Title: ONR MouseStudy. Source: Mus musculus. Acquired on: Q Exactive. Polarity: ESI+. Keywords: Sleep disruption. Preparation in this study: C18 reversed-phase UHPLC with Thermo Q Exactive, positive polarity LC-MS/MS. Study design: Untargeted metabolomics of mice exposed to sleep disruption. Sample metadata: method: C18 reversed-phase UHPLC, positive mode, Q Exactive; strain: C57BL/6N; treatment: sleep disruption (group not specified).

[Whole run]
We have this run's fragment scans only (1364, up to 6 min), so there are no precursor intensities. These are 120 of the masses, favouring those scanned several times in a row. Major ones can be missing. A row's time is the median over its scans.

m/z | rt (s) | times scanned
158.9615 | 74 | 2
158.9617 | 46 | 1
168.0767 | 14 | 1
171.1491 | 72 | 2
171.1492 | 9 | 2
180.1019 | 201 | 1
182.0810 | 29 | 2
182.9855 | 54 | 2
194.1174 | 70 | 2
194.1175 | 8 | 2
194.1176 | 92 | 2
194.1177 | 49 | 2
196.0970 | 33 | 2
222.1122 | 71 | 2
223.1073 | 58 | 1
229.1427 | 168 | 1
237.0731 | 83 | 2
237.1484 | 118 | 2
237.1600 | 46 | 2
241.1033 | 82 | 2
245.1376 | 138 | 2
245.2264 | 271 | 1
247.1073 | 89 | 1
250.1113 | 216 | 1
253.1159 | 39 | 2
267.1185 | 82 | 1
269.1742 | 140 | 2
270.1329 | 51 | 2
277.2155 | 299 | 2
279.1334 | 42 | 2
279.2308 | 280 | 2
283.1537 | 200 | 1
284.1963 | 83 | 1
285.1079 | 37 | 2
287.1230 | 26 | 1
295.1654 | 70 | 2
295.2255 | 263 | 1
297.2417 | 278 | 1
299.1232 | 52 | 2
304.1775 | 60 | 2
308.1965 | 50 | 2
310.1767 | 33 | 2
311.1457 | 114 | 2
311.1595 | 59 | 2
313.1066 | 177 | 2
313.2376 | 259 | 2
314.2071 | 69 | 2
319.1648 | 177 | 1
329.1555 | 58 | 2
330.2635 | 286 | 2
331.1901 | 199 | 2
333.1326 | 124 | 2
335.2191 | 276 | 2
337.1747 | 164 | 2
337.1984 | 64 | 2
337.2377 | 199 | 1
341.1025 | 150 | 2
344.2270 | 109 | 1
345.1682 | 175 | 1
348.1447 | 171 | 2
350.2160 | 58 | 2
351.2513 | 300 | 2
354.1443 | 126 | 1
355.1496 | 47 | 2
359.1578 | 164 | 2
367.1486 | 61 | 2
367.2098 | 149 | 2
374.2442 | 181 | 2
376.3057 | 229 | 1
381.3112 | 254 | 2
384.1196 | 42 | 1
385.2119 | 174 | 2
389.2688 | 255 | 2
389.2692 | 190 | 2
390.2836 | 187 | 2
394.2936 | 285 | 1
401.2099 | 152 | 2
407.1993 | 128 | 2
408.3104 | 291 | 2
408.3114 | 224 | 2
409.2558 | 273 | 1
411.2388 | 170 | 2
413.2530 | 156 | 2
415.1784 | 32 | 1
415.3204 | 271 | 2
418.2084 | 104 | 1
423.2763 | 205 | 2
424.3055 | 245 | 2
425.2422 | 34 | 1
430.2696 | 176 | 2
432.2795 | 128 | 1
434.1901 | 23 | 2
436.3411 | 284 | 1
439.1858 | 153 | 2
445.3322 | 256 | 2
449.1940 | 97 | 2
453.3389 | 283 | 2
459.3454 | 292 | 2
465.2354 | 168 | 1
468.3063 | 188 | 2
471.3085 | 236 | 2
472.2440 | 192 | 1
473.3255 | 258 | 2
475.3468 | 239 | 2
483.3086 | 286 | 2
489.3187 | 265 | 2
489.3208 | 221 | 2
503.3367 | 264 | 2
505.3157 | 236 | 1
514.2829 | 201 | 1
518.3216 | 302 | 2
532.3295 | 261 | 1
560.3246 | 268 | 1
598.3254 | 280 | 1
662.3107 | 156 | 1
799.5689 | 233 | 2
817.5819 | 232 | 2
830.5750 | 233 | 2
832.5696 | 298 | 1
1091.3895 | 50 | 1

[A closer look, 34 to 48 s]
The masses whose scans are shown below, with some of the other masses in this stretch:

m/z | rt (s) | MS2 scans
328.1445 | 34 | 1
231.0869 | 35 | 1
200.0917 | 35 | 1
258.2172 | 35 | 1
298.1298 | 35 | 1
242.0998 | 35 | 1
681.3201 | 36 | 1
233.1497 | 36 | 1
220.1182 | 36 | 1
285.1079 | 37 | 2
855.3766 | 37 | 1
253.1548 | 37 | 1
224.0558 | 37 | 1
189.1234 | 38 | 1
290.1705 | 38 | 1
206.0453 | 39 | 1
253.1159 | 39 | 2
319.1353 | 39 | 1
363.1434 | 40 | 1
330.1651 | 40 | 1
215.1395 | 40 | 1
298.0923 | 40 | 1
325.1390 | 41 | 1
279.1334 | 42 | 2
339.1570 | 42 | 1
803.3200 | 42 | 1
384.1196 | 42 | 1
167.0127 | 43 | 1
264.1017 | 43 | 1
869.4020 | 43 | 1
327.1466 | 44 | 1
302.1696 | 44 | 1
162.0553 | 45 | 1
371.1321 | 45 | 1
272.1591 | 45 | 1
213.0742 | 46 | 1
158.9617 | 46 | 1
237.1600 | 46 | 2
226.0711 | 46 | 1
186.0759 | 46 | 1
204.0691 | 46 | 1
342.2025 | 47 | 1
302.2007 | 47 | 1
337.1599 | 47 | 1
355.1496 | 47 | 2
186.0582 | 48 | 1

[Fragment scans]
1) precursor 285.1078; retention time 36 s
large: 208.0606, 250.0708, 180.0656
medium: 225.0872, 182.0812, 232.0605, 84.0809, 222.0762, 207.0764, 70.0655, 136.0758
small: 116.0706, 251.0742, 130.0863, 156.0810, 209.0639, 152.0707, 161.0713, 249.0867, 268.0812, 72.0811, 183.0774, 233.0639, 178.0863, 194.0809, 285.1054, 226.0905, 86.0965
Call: The ion is C12H17N2O6+. Confidence 0.99.
Peak formulas, by exact mass: 70.0655 C4H8N+; 72.0811 C4H10N+; 84.0809 C5H10N+; 86.0965 C5H12N+ (C7H5NO6 lost); 116.0706 C5H10NO2+ (C7H7NO4 lost); 130.0863 C6H12NO2+ (C6H5NO4 lost); 136.0758 C8H10NO+ (C4H7NO5 lost); 152.0707 C8H10NO2+ (C4H7NO4 lost); 156.0810 C11H10N+; 161.0713 C9H9N2O+ (C3H8O5 lost); 178.0863 C10H12NO2+ (C2H5NO4 lost); 180.0656 C9H10NO3+ (C3H7NO3 lost); 182.0812 C9H12NO3+ (C3H5NO3 lost); 183.0774 C8H11N2O3+ (C4H6O3 lost); 194.0809 C10H12NO3+ (C2H5NO3 lost); 207.0764 C10H11N2O3+ (C2H6O3 lost); 208.0606 C10H10NO4+ (C2H7NO2 lost); 222.0762 C11H12NO4+ (CH5NO2 lost); 225.0872 C10H13N2O4+ (C2H4O2 lost); 232.0605 C12H10NO4+ (2 H2O + NH3 lost); 249.0867 C12H13N2O4+ (2 H2O lost); 250.0708 C12H12NO5+ (H2O + NH3 lost); 268.0812 C12H14NO6+ (NH3 lost); 285.1054 precursor

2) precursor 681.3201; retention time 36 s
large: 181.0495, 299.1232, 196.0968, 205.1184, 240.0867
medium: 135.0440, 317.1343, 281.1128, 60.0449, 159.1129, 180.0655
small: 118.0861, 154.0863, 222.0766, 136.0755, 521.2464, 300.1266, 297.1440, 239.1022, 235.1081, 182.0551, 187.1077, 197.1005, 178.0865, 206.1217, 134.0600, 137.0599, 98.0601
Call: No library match. Formula: undetermined. Fragments with one fitting formula: 118.0861 C5H12NO2+, 60.0449 C2H6NO+.

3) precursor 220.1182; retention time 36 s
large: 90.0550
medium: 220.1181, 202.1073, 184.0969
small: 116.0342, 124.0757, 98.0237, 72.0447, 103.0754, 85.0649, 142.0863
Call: [M+H]+ of pantothenic acid (C9H17NO5); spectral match. CC(C)(CO)C(O)C(=O)NCCC(=O)O.
Peak formulas, by exact mass: 72.0447 C3H6NO+ (C6H12O4 lost); 85.0649 C5H9O+ (C4H9NO4 lost); 90.0550 C3H8NO2+ (C6H10O3 lost); 98.0237 C4H4NO2+; 103.0754 C5H11O2+ from *C(O)C(C)(C)CO; 116.0342 C4H6NO3+ from *C(=O)NCCC(=O)O; 124.0757 C7H10NO+; 142.0863 C7H12NO2+ (C2H6O3 lost); 184.0969 C9H14NO3+ (2 H2O lost); 202.1073 C9H16NO4+ (H2O lost); 220.1181 precursor

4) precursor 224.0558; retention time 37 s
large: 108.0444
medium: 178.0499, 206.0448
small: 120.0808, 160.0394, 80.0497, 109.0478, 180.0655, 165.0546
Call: C10H10NO5+; most likely C10H9NO5 as [M+H]+. No structure assigned. Confidence 0.74.
Possible structures for C10H9NO5 [M+H]+ (probability): O=Cc1ccc2n1C(CC(=O)O)C(=O)OC2 (in silico) 9%; O=C1C=CC(=NC(CC(=O)O)C(=O)O)C=C1 (in silico) 4%; not listed 87%
Peak formulas, by exact mass: 80.0497 C5H6N+ (C5H4O5 lost); 108.0444 C6H6NO+ (C4H4O4 lost); 160.0394 C9H6NO2+ (CH2O2 + H2O lost); 165.0546 C9H9O3+ (CHNO2 lost); 178.0499 C9H8NO3+ (CH2O2 lost); 180.0655 C9H10NO3+ (CO2 lost); 206.0448 C10H8NO4+ (H2O lost)

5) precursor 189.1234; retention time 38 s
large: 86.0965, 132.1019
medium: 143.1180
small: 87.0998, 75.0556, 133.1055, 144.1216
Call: C8H17N2O3+; most likely C8H16N2O3 as [M+H]+. No structure assigned. Confidence 0.97. Likely class: Carboxylic acids and derivatives.
Possible structures for C8H16N2O3 [M+H]+ (probability): Gly-Ile, CCC(C)C(NC(=O)CN)C(=O)O 15%; Gly-Leu, CC(C)CC(NC(=O)CN)C(=O)O 12%; not listed 73%
Peak formulas, by exact mass: 75.0556 C2H7N2O+ (C6H10O2 lost); 86.0965 C5H12N+ (C3H5NO3 lost); 132.1019 C6H14NO2+ (C2H3NO lost); 143.1180 C7H15N2O+ (CH2O2 lost)

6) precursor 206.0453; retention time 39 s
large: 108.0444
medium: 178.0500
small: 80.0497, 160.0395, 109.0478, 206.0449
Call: Elutes with scan 4, and the two masses fit one molecule, C10H9NO5, as [M+H]+ there and [M+H-H2O]+ here. The ion is then C10H8NO4+.
Peak formulas, by exact mass: 108.0444 C6H6NO+ (C4H2O3 lost); 160.0395 C9H6NO2+ (CH2O2 lost); 178.0500 C9H8NO3+ (CO lost); 206.0449 precursor

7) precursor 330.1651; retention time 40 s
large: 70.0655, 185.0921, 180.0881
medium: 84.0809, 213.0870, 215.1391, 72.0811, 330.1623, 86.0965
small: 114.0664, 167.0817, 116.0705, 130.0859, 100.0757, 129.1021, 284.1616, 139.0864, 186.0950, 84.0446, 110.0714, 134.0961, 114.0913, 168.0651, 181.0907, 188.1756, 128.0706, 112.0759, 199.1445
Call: C14H24N3O6+; most likely C14H23N3O6 as [M+H]+. No structure assigned. Confidence 0.97.
Peak formulas, by exact mass: 70.0655 C4H8N+; 72.0811 C4H10N+; 84.0446 C4H6NO+; 84.0809 C5H10N+; 86.0965 C5H12N+; 100.0757 C5H10NO+; 110.0714 C5H8N3+; 112.0759 C6H10NO+; 114.0664 C4H8N3O+; 114.0913 C6H12NO+; 116.0705 C5H10NO2+; 128.0706 C6H10NO2+; 129.1021 C6H13N2O+; 130.0859 C6H12NO2+; 134.0961 C9H12N+ (C5H12N2O6 lost); 139.0864 C7H11N2O+ (C7H13NO5 lost); 167.0817 C8H11N2O2+ (C6H13NO4 lost); 168.0651 C8H10NO3+ (C6H14N2O3 lost); 185.0921 C8H13N2O3+ (C6H11NO3 lost); 199.1445 C10H19N2O2+ (C4H5NO4 lost); 213.0870 C9H13N2O4+ (C5H11NO2 lost); 215.1391 C10H19N2O3+ (C4H5NO3 lost); 284.1616 C13H22N3O4+ (CH2O2 lost); 330.1623 precursor

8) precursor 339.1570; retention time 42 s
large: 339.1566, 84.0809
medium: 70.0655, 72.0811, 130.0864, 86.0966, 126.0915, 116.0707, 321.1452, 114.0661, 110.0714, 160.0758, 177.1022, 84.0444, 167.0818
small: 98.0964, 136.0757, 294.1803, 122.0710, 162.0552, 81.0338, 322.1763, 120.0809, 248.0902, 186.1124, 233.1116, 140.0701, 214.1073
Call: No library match. Candidate ion formulas, none certain: C17H19N6O2+, score 0.15. Fragments with one fitting formula: 130.0864 C6H12NO2+, 126.0915 C7H12NO+, 122.0710 C6H8N3+, 120.0809 C8H10N+, 116.0707 C5H10NO2+, 98.0964 C6H12N+, 86.0966 C5H12N+, 84.0809 C5H10N+, 84.0444 C4H6NO+, 81.0338 C5H5O+, 72.0811 C4H10N+, 70.0655 C4H8N+. Possible markers: 86.0966 (leucine or isoleucine immonium), 84.0809 (lysine or pipecolate immonium), 84.0444 (glutamate or glutamine fragment).

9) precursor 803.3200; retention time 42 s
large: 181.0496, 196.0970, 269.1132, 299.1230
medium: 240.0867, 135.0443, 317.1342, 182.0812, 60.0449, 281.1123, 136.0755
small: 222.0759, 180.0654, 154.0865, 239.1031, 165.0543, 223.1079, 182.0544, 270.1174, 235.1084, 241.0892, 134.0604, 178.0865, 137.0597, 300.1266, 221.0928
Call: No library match. Formula: undetermined. Fragments with one fitting formula: 154.0865 C8H12NO2+, 60.0449 C2H6NO+.

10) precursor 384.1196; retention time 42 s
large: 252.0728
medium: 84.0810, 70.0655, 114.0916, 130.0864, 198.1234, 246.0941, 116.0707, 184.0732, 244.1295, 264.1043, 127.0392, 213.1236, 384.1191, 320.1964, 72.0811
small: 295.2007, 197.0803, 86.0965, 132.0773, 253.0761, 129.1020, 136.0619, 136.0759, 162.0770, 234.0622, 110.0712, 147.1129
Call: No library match. Formula: undetermined. Fragments with one fitting formula: 147.1129 C6H15N2O2+, 136.0759 C8H10NO+, 130.0864 C6H12NO2+, 127.0392 C6H7O3+, 116.0707 C5H10NO2+, 114.0916 C6H12NO+, 86.0965 C5H12N+, 84.0810 C5H10N+, 72.0811 C4H10N+, 70.0655 C4H8N+. Possible markers: 84.0810 (lysine or pipecolate immonium), 70.0655 (proline immonium).

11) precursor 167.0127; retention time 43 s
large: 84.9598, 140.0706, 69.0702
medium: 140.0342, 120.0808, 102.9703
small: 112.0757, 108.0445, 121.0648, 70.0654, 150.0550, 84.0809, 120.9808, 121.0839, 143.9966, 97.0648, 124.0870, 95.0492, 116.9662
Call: Reads as calcium adduct ion (CaC5H7N2O2+). A better scan would help confirm this. Confidence 0.86.

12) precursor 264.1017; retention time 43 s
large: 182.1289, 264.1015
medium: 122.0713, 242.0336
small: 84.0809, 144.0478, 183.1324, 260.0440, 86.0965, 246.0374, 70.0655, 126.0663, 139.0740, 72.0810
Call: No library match. Formula: undetermined. Fragments with one fitting formula: 86.0965 C5H12N+, 84.0809 C5H10N+, 70.0655 C4H8N+.

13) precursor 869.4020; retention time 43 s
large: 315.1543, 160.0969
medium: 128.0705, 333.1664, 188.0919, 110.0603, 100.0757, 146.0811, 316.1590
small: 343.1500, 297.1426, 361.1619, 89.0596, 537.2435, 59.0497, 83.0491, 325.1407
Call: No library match. Formula: undetermined. Fragments with one fitting formula: 146.0811 C6H12NO3+, 110.0603 C6H8NO+, 89.0596 C4H9O2+.

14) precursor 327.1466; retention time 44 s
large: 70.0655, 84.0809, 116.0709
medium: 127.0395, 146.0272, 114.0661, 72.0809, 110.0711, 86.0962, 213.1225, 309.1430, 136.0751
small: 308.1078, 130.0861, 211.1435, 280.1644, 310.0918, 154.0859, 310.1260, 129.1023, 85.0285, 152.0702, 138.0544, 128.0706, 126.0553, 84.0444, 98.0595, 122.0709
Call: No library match. Candidate ion formulas, none certain: C15H24N2O4P+, score 0.23. Fragments with one fitting formula: 127.0395 C6H7O3+, 126.0553 C6H8NO2+, 122.0709 C6H8N3+, 116.0709 C5H10NO2+, 110.0711 C5H8N3+, 86.0962 C5H12N+, 85.0285 C4H5O2+, 84.0809 C5H10N+, 84.0444 C4H6NO+, 72.0809 C4H10N+, 70.0655 C4H8N+. Possible markers: 110.0711 (histidine immonium), 86.0962 (leucine or isoleucine immonium), 84.0809 (lysine or pipecolate immonium).

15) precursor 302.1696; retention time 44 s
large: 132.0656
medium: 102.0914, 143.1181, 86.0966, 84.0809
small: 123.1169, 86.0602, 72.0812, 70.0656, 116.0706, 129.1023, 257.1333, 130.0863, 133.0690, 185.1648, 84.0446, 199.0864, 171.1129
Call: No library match. Candidate ion formulas, none certain: C13H24N3O5+, score 0.11. Fragments with one fitting formula: 143.1181 C7H15N2O+, 132.0656 C5H10NO3+, 123.1169 C9H15+, 116.0706 C5H10NO2+, 86.0966 C5H12N+, 86.0602 C4H8NO+, 84.0809 C5H10N+, 72.0812 C4H10N+, 70.0656 C4H8N+. Possible markers: 86.0966 (leucine or isoleucine immonium), 84.0809 (lysine or pipecolate immonium).

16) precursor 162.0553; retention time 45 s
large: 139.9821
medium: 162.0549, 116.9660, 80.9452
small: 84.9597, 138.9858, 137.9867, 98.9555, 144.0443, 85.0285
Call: Ion formula probably C9H8NO2+. A better scan would help confirm this. Some main peaks are unassigned, so the spectrum may be mixed.

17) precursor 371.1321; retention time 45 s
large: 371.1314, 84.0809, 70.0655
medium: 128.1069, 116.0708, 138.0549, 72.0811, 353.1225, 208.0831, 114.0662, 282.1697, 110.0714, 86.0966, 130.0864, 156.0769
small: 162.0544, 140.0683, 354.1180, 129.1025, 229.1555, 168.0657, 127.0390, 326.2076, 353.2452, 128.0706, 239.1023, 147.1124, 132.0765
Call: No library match. Formula: undetermined. Precursor loses H2O to 353.1225. Fragments with one fitting formula: 147.1124 C6H15N2O2+, 129.1025 C6H13N2O+, 116.0708 C5H10NO2+, 86.0966 C5H12N+, 84.0809 C5H10N+, 72.0811 C4H10N+, 70.0655 C4H8N+. Possible markers: 86.0966 (leucine or isoleucine immonium), 84.0809 (lysine or pipecolate immonium), 70.0655 (proline immonium).

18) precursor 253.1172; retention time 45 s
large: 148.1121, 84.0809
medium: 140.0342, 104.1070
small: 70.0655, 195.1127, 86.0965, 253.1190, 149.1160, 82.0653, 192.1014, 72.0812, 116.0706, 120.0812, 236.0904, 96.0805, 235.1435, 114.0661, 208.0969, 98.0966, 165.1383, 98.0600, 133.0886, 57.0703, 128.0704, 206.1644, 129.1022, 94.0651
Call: Ion formula probably C12H17N2O4+. A better scan would help confirm this. Confidence 0.70.
Peak formulas, by exact mass: 57.0703 C4H9+ (C8H8N2O4 lost); 70.0655 C4H8N+ (C8H9NO4 lost); 72.0812 C4H10N+ (C8H7NO4 lost); 82.0653 C5H8N+ (C7H9NO4 lost); 84.0809 C5H10N+ (C7H7NO4 lost); 86.0965 C5H12N+ (C7H5NO4 lost); 94.0651 C6H8N+ (C6H9NO4 lost); 96.0805 C6H10N+ (C6H7NO4 lost); 98.0600 C5H8NO+ (C7H9NO3 lost); 98.0966 C6H12N+ (C6H5NO4 lost); 116.0706 C5H10NO2+ (C7H7NO2 lost); 120.0812 C8H10N+ (C4H7NO4 lost); 128.0704 C6H10NO2+ (C6H7NO2 lost); 129.1022 C6H13N2O+ (C6H4O3 lost); 140.0342 C6H6NO3+ (C6H11NO lost); 148.1121 C10H14N+ (C2H3NO4 lost); 165.1383 C10H17N2+ (C2O4 lost); 192.1014 C11H14NO2+ (CH3NO2 lost); 195.1127 C10H15N2O2+ (C2H2O2 lost); 208.0969 C11H14NO3+ (CH3NO lost); 236.0904 C12H14NO4+ (NH3 lost); 253.1190 precursor

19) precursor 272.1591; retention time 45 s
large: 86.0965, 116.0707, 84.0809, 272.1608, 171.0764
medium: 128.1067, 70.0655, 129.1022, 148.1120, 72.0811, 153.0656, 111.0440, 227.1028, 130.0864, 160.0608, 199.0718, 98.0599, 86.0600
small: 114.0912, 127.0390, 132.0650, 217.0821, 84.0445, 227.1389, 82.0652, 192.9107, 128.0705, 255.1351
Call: C12H22N3O4+; most likely C12H21N3O4 as [M+H]+. No structure assigned. A better scan would help confirm this. Confidence 0.78.
Possible structures for C12H21N3O4 [M+H]+ (probability): Val-Gly-Pro, CC(C)C(N)C(=O)NCC(=O)N1CCCC1C(=O)O 6%; Gly-Val-Pro, CC(C)C(NC(=O)CN)C(=O)N1CCCC1C(=O)O 6%; not listed 88%
Peak formulas, by exact mass: 70.0655 C4H8N+; 72.0811 C4H10N+; 82.0652 C5H8N+ (C7H14N2O4 lost); 84.0445 C4H6NO+ (C8H16N2O3 lost); 84.0809 C5H10N+ (C7H12N2O4 lost); 86.0600 C4H8NO+ (C8H14N2O3 lost); 86.0965 C5H12N+ (C7H10N2O4 lost); 98.0599 C5H8NO+ (C7H14N2O3 lost); 111.0440 C6H7O2+ (C6H15N3O2 lost); 114.0912 C6H12NO+ (C6H10N2O3 lost); 116.0707 C5H10NO2+ (C7H12N2O2 lost); 127.0390 C6H7O3+ (C6H15N3O lost); 128.0705 C6H10NO2+ (C6H12N2O2 lost); 128.1067 C7H14NO+ (C5H8N2O3 lost); 129.1022 C6H13N2O+ (C6H9NO3 lost); 130.0864 C6H12NO2+ (C6H10N2O2 lost); 132.0650 C5H10NO3+ (C7H12N2O lost); 148.1120 C10H14N+ (C2H8N2O4 lost); 153.0656 C7H9N2O2+ (C5H13NO2 lost); 160.0608 C6H10NO4+ (C6H12N2 lost); 171.0764 C7H11N2O3+ (C5H11NO lost); 199.0718 C8H11N2O4+ (C4H11N lost); 227.1028 C10H15N2O4+ (C2H7N lost); 227.1389 C11H19N2O3+ (CH3NO lost); 255.1351 C12H19N2O4+ (NH3 lost); 272.1608 precursor

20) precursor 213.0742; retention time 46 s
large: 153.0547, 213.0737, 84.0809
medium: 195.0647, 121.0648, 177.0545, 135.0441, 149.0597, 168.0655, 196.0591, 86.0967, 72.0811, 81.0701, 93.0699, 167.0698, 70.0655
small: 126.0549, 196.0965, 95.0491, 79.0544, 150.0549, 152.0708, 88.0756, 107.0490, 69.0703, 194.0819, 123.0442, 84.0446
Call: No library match. Candidate ion formulas, none certain: C9H10N4NaO+, score 0.34. Precursor loses H2O to 195.0647, CH2O2 to 167.0698. Fragments with one fitting formula: 93.0699 C7H9+, 84.0446 C4H6NO+, 81.0701 C6H9+, 79.0544 C6H7+, 70.0655 C4H8N+, 69.0703 C5H9+. Possible markers: 70.0655 (proline immonium).

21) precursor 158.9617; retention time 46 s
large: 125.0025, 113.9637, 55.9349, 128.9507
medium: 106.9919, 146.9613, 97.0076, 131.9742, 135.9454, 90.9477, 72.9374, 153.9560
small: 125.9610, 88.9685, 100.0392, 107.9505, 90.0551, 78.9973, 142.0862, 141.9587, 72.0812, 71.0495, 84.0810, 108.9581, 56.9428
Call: Likely salt cluster ion. Confidence 0.80.

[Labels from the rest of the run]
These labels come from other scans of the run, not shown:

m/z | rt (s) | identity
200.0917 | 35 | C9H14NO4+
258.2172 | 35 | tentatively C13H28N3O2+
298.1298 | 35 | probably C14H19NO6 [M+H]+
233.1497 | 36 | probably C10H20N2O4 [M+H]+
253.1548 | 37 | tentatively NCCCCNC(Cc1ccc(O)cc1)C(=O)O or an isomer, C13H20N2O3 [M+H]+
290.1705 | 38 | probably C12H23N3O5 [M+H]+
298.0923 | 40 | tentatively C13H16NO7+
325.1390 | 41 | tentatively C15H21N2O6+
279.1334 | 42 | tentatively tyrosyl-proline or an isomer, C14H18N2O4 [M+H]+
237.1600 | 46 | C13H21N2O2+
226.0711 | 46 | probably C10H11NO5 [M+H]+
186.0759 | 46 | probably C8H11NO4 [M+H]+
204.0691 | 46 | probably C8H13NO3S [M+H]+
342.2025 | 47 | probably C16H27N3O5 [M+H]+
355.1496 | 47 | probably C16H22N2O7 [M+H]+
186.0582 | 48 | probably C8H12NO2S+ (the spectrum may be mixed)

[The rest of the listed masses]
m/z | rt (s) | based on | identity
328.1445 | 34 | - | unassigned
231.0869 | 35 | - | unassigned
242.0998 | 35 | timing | probably [M+Na]+ of the molecule that gives 220.1182 (putatively pantothenic acid)
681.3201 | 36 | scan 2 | unassigned
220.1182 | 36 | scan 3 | putatively pantothenic acid, C9H17NO5 [M+H]+
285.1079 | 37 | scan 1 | C12H17N2O6+
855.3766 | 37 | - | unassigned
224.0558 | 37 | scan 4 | probably C10H9NO5 [M+H]+
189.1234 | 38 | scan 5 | probably C8H16N2O3 [M+H]+
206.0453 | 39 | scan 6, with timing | probably [M+H-H2O]+ of the molecule that gives 224.0558 (C10H9NO5)
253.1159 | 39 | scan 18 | tentatively C12H17N2O4+
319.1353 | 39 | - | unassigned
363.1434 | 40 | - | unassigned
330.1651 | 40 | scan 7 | probably C14H23N3O6 [M+H]+
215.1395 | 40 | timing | probably [M+H-H2O]+ of the molecule that gives 233.1497 (C10H20N2O4)
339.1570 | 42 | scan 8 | unassigned
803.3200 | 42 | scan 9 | unassigned
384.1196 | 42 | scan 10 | unassigned
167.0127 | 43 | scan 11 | probably a calcium adduct ion
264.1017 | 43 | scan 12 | unassigned
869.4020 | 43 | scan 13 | unassigned
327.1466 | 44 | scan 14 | unassigned
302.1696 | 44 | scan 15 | unassigned
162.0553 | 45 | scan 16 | tentatively C9H8NO2+ (the spectrum may be mixed)
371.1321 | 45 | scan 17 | unassigned
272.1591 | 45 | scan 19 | probably C12H21N3O4 [M+H]+
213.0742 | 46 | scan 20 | unassigned
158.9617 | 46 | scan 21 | probably a salt cluster ion
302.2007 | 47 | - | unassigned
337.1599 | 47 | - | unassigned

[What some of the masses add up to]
- At 36 s, 2 masses probably come from one molecule, C10H20N2O4: 233.1497 [M+H]+ and 215.1395 [M+H-H2O]+.
- At 36 s, 2 masses probably come from one molecule, putatively pantothenic acid (C9H17NO5): 220.1182 [M+H]+ and 242.0998 [M+Na]+.
- At 37 s, 2 masses probably come from one molecule, C10H9NO5: 224.0558 [M+H]+ and 206.0453 [M+H-H2O]+.